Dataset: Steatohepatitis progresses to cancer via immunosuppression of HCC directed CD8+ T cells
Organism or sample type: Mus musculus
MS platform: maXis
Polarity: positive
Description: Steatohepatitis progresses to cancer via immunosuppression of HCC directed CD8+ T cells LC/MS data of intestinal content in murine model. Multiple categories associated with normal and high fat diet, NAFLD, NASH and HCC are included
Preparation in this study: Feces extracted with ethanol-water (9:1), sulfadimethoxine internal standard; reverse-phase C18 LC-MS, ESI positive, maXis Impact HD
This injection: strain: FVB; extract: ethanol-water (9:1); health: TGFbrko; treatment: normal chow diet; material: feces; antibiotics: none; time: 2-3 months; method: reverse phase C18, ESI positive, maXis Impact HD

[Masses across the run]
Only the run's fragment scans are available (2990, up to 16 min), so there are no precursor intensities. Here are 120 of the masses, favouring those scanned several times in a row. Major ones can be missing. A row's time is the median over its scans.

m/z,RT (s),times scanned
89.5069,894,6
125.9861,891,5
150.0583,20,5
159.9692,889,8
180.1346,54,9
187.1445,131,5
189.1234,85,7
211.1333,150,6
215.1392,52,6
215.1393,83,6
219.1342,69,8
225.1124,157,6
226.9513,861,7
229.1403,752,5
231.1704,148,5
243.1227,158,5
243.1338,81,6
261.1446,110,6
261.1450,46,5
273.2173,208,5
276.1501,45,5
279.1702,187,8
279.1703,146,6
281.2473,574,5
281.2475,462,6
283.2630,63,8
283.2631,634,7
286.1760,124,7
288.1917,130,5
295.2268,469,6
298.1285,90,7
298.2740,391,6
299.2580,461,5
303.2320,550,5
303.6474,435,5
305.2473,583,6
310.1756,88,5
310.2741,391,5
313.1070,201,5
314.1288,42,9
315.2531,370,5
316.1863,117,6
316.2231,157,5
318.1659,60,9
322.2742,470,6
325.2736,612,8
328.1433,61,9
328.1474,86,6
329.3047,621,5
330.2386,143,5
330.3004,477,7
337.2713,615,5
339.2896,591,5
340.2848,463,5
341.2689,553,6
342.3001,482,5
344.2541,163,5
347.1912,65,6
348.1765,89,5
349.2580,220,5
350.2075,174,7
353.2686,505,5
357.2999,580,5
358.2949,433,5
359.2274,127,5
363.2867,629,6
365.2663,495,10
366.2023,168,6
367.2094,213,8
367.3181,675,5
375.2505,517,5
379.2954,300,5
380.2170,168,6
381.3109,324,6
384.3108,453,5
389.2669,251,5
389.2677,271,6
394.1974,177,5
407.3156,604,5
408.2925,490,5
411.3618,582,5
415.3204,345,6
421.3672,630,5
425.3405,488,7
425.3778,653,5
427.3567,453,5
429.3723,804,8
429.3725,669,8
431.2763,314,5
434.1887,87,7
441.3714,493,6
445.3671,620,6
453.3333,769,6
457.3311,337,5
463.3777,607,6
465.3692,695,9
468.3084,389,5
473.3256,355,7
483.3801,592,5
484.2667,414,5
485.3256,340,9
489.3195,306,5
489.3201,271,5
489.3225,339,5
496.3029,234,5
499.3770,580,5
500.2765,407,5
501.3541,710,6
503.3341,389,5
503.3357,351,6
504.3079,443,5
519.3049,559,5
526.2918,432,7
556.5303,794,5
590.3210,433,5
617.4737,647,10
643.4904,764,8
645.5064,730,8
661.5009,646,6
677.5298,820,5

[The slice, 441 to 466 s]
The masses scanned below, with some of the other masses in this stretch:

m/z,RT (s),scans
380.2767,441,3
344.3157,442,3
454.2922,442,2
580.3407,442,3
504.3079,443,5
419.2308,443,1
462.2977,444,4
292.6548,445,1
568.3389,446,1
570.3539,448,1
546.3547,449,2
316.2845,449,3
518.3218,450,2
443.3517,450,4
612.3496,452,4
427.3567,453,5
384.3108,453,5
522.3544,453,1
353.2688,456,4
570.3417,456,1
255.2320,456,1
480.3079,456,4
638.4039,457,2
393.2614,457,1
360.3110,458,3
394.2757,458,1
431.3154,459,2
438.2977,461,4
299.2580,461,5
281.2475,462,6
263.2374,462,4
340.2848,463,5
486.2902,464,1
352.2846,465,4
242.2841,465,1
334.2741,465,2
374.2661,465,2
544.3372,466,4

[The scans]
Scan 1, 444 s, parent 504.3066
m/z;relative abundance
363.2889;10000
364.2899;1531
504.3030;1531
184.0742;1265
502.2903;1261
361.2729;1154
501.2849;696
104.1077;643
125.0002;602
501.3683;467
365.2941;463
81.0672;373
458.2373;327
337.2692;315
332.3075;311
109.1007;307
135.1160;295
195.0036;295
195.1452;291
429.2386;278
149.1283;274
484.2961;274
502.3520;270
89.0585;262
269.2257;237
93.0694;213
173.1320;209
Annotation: The ion is C25H47NO7P+. (p = 1.00). Class: Glycerophospholipids.
Peak formulas, by exact mass: 504.3030 C25H47NO7P+ precursor; 363.2889 C23H39O3+; 361.2729 C23H37O3+; 184.0742 C5H15NO4P+; 125.0002 C2H6O4P+; 104.1077 C5H14NO+

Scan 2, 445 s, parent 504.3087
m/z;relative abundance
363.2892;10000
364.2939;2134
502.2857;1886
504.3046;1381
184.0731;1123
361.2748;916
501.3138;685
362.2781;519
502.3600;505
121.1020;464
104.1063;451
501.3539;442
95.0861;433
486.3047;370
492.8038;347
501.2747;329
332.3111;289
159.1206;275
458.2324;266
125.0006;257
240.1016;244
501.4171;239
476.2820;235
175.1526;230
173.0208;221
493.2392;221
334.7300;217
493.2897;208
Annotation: The ion is C25H47NO7P+. (p = 0.97). Class: Glycerophospholipids. This scan alone may not settle the call.
Peak formulas, by exact mass: 504.3046 C25H47NO7P+ precursor; 363.2892 C23H39O3+; 361.2748 C23H37O3+; 184.0731 C5H15NO4P+; 121.1020 C9H13+; 104.1063 C5H14NO+; 95.0861 C7H11+

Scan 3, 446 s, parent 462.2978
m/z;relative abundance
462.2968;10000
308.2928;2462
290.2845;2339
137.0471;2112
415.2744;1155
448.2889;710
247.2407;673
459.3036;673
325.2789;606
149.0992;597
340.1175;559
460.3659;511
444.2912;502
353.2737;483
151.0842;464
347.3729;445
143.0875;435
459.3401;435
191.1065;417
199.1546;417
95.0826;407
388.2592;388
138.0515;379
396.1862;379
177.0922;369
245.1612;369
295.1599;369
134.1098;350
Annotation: Best ion formula, uncertain: C23H45NO6P+. This scan alone may not settle the call.

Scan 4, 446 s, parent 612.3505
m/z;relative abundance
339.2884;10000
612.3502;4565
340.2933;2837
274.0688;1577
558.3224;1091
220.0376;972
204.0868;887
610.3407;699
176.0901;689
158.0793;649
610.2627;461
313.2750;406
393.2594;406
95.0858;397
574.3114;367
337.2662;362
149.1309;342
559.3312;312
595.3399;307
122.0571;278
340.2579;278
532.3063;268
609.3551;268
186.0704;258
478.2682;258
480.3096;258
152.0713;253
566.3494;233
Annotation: Best ion formula, uncertain: C28H55NO11P+. This scan alone may not settle the call. (p = 0.69).
Peak formulas, by exact mass: 612.3502 C28H55NO11P+ precursor; 558.3224 C28H49NO8P+ (loss of 3 H2O); 339.2884 C21H39O3+; 313.2750 C19H37O3+; 274.0688 C7H17NO8P+; 220.0376 C7H11NO5P+; 204.0868 C8H14NO5+

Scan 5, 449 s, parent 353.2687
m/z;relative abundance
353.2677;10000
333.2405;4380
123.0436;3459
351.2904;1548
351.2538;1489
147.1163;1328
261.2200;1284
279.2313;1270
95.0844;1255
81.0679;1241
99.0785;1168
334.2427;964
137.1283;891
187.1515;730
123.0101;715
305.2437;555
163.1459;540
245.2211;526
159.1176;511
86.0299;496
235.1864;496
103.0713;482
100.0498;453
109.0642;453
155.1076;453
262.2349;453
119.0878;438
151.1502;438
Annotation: Best ion formula, uncertain: C21H37O4+.

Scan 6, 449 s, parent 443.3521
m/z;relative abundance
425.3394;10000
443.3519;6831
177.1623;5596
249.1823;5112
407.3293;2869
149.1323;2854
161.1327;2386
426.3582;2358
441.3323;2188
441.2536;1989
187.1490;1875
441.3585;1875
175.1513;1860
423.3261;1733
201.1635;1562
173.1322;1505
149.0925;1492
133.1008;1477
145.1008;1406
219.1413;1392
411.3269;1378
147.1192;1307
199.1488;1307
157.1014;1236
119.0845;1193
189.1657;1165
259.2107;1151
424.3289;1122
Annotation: The ion is C29H47O3+.

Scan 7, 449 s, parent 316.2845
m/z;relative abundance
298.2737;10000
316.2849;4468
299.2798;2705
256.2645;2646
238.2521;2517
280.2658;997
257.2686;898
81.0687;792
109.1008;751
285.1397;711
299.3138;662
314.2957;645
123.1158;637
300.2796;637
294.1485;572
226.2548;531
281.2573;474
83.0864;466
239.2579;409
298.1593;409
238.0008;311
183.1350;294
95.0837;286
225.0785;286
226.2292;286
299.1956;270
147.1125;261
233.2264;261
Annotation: Likely formula C18H37NO3 ([M+H]+, ion C18H38NO3+). (p = 0.83).
Peak formulas, by exact mass: 316.2849 C18H38NO3+ precursor; 298.2737 C18H36NO2+ (loss of H2O); 256.2645 C16H34NO+ (loss of C2H4O2); 238.2521 C16H32N+ (loss of C2H6O3); 109.1008 C8H13+; 83.0864 C6H11+

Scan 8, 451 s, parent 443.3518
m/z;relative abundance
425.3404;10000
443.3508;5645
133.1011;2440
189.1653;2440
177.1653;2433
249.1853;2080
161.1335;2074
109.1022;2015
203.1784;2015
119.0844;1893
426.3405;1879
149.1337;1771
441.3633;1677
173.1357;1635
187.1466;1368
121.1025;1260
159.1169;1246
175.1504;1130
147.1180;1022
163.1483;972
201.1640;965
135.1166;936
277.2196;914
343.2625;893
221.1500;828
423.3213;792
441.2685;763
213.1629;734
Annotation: The ion is C29H47O3+. This scan alone may not settle the call. (p = 0.98).
Peak formulas, by exact mass: 443.3508 C29H47O3+ precursor; 425.3404 C29H45O2+ (loss of H2O); 343.2625 C23H35O2+; 249.1853 C16H25O2+; 213.1629 C16H21+; 203.1784 C15H23+; 201.1640 C15H21+; 163.1483 C12H19+; 161.1335 C12H17+; 159.1169 C12H15+; 135.1166 C10H15+; 133.1011 C10H13+; 109.1022 C8H13+

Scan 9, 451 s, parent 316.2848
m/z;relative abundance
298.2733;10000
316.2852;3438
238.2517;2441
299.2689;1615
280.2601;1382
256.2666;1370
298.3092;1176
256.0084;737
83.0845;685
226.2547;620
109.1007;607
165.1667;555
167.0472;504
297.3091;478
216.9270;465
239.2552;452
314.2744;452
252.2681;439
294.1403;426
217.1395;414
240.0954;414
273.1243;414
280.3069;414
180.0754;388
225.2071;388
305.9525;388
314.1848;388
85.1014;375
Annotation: Likely formula C18H37NO3 ([M+H]+, ion C18H38NO3+). (p = 0.72).
Peak formulas, by exact mass: 316.2852 C18H38NO3+ precursor; 298.2733 C18H36NO2+ (loss of H2O); 252.2681 C17H34N+ (loss of CH2O2 + H2O); 238.2517 C16H32N+ (loss of C2H6O3); 109.1007 C8H13+

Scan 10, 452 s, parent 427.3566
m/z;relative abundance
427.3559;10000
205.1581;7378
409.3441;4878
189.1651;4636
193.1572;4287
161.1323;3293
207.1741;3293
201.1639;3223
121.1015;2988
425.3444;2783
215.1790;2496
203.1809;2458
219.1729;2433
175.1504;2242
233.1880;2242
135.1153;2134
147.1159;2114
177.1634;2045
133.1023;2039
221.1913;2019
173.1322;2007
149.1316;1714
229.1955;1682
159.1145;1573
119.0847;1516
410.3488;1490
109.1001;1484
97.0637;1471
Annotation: The ion is C29H47O2+. This scan alone may not settle the call.

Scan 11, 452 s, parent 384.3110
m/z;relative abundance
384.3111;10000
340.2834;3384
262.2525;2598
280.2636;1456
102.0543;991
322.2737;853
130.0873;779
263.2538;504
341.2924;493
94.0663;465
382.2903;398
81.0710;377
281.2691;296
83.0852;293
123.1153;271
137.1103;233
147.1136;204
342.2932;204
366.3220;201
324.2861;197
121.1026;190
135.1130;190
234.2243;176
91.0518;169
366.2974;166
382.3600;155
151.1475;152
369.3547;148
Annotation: Best ion formula, uncertain: C22H42NO4+. (p = 0.83).
Peak formulas, by exact mass: 384.3111 C22H42NO4+ precursor; 340.2834 C20H38NO3+ (loss of C2H4O); 322.2737 C20H36NO2+ (loss of C2H6O2); 280.2636 C18H34NO+; 262.2525 C18H32N+; 151.1475 C11H19+; 130.0873 C6H12NO2+; 102.0543 C4H8NO2+; 83.0852 C6H11+

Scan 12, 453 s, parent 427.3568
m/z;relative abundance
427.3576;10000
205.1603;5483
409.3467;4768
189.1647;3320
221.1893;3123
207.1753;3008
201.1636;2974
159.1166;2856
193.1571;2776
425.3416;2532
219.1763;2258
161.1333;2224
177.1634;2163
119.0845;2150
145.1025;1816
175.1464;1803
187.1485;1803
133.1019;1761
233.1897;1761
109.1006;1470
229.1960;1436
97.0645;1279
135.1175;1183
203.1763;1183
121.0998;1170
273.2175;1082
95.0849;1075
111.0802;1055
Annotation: The ion is C29H47O2+. (p = 1.00). Class: Prenol lipids.
Peak formulas, by exact mass: 427.3576 C29H47O2+ precursor; 409.3467 C29H45O+ (loss of H2O); 233.1897 C16H25O+; 229.1960 C17H25+; 221.1893 C15H25O+; 207.1753 C14H23O+; 201.1636 C15H21+; 189.1647 C14H21+; 187.1485 C14H19+; 177.1634 C13H21+; 161.1333 C12H17+; 159.1166 C12H15+; 135.1175 C10H15+; 133.1019 C10H13+; 111.0802 C7H11O+; 109.1006 C8H13+; 97.0645 C6H9O+; 95.0849 C7H11+

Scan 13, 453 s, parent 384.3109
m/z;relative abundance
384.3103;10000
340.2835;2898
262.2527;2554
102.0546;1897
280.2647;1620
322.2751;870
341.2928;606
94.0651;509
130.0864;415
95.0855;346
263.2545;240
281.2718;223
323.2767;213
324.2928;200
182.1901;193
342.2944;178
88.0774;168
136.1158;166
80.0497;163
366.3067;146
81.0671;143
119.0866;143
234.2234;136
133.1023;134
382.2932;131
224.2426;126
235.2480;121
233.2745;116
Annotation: Best ion formula, uncertain: C22H42NO4+. (p = 0.83).
Peak formulas, by exact mass: 384.3103 C22H42NO4+ precursor; 340.2835 C20H38NO3+ (loss of C2H4O); 322.2751 C20H36NO2+ (loss of C2H6O2); 280.2647 C18H34NO+; 262.2527 C18H32N+; 182.1901 C12H24N+; 130.0864 C6H12NO2+; 102.0546 C4H8NO2+; 95.0855 C7H11+; 94.0651 C6H8N+; 80.0497 C5H6N+

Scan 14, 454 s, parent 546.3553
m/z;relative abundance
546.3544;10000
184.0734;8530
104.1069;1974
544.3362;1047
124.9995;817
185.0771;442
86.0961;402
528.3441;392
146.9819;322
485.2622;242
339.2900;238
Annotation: Probably LPC 20:3, C28H52NO7P, as [M+H]+. (p = 0.73).
Peak formulas, by exact mass: 546.3544 C28H53NO7P+ precursor; 528.3441 C28H51NO6P+ (loss of H2O); 184.0734 C5H15NO4P+; 124.9995 C2H6O4P+; 104.1069 C5H14NO+; 86.0961 C5H12N+

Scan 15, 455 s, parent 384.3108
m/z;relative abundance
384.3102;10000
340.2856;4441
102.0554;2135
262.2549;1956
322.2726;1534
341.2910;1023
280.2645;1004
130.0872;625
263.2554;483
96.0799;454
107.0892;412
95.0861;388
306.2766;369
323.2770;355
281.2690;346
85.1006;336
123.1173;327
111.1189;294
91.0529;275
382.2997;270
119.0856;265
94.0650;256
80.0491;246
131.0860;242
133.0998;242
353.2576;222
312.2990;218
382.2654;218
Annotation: Best ion formula, uncertain: C22H42NO4+. (p = 0.83).
Peak formulas, by exact mass: 384.3102 C22H42NO4+ precursor; 340.2856 C20H38NO3+ (loss of C2H4O); 322.2726 C20H36NO2+ (loss of C2H6O2); 280.2645 C18H34NO+; 131.0860 C10H11+; 130.0872 C6H12NO2+; 123.1173 C9H15+; 119.0856 C9H11+; 102.0554 C4H8NO2+; 96.0799 C6H10N+; 95.0861 C7H11+; 94.0650 C6H8N+; 85.1006 C6H13+; 80.0491 C5H6N+

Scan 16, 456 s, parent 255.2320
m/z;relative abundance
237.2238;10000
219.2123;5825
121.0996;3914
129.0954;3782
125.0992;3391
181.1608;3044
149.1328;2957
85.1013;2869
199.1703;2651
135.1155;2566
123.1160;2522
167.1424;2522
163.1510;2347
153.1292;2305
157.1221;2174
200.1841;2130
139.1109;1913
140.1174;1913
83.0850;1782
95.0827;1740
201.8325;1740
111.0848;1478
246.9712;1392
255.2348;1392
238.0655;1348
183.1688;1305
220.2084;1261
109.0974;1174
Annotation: The ion is C16H31O2+. Much of the strong signal is not assigned to this ion.

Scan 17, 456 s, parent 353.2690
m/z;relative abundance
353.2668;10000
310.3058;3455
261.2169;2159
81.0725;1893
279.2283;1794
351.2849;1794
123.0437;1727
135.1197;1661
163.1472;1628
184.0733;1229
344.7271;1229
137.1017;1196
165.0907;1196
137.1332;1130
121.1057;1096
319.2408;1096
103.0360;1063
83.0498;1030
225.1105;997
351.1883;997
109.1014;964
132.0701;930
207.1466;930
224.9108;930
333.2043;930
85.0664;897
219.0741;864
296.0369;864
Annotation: Low-mass fragments fit 137.1332 C10H17+, 109.1014 C8H13+, 83.0498 C5H7O+.

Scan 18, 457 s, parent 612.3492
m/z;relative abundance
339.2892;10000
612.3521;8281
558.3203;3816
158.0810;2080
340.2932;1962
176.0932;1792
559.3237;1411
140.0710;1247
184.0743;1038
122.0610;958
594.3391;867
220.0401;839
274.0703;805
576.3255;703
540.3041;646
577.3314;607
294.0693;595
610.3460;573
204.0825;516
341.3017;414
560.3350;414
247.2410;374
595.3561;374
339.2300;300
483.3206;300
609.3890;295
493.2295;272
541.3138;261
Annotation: Best ion formula, uncertain: C28H55NO11P+. (p = 0.71).
Peak formulas, by exact mass: 594.3391 C28H53NO10P+ (loss of H2O); 558.3203 C28H49NO8P+ (loss of 3 H2O); 339.2892 C21H39O3+; 274.0703 C14H12NO5+; 184.0743 C5H15NO4P+; 158.0810 C7H12NO3+; 140.0710 C7H10NO2+; 122.0610 C7H8NO+

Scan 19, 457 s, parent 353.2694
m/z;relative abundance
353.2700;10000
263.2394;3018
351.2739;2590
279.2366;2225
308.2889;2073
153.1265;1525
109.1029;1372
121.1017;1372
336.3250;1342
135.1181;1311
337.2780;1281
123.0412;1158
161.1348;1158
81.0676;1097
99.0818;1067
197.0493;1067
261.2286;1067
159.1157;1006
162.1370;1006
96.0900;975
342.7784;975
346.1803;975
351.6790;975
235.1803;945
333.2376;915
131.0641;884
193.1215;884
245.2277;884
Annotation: Best ion formula, uncertain: C21H37O4+. This scan alone may not settle the call.

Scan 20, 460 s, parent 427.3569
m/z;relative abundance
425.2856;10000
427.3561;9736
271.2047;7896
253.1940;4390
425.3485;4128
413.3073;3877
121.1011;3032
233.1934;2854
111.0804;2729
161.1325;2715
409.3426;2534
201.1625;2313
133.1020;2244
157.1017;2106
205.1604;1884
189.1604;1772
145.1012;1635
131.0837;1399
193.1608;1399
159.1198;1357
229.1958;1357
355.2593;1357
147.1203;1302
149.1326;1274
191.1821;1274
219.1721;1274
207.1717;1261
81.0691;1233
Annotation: The ion is C29H47O2+.

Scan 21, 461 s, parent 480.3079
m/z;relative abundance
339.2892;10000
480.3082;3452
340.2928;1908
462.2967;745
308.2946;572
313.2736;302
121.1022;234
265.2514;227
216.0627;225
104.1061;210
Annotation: LPE 18:1, C23H46NO7P, [M+H]+; lysophosphatidylethanolamine by its class-specific fragments.
Peak formulas, by exact mass: 480.3082 C23H47NO7P+ precursor; 462.2967 C23H45NO6P+ (loss of H2O); 339.2892 C21H39O3+; 308.2946 C20H38NO+

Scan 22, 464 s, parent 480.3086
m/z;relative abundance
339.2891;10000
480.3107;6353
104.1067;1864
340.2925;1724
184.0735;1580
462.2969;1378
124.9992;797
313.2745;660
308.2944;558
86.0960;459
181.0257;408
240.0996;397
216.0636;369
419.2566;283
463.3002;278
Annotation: The ion is C23H47NO7P+. (p = 1.00). Class: Glycerophospholipids.
Peak formulas, by exact mass: 480.3107 C23H47NO7P+ precursor; 462.2969 C23H45NO6P+ (loss of H2O); 339.2891 C21H39O3+; 313.2745 C19H37O3+; 308.2944 C20H38NO+; 184.0735 C5H15NO4P+; 181.0257 C5H10O5P+; 124.9992 C2H6O4P+; 104.1067 C5H14NO+; 86.0960 C5H12N+

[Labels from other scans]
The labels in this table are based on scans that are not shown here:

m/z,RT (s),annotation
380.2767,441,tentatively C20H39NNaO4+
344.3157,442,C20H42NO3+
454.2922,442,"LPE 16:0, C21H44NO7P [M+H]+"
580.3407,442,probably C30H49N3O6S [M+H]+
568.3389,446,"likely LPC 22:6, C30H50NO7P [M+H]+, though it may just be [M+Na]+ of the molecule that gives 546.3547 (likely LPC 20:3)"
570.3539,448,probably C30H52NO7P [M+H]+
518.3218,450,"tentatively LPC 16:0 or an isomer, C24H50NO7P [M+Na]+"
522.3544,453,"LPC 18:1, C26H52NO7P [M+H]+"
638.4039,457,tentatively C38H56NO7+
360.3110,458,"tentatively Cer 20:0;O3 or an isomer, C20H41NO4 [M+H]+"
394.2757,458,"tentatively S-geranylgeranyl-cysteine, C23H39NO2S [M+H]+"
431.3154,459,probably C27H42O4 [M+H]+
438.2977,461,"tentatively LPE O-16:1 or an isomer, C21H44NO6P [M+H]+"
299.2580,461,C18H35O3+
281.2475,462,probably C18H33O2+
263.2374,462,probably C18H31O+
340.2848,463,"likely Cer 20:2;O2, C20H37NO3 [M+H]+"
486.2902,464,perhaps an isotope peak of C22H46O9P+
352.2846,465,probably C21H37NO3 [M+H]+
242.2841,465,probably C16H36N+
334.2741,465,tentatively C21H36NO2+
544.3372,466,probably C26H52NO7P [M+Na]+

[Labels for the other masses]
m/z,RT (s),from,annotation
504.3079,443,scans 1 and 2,C25H47NO7P+
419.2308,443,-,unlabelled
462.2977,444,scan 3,tentatively C23H45NO6P+
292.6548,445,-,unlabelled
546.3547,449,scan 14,"likely LPC 20:3, C28H52NO7P [M+H]+"
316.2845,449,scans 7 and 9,probably C18H37NO3 [M+H]+
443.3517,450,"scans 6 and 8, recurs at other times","probably C29H47O3+ (perhaps background, or a peak's tail)"
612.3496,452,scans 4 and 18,tentatively C28H55NO11P+
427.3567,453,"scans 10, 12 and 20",probably C29H47O2+
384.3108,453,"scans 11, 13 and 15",tentatively C22H42NO4+
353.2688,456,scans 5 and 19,tentatively C21H37O4+
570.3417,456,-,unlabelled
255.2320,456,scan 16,probably C16H31O2+ (the spectrum may be mixed)
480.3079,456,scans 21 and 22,"LPE 18:1, C23H46NO7P [M+H]+"
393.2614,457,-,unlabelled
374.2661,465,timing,probably [M+Na]+ of the molecule that gives 352.2846 (C21H37NO3)

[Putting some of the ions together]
- At 465 s, 2 masses probably come from one molecule, C21H37NO3: 352.2846 [M+H]+ and 374.2661 [M+Na]+.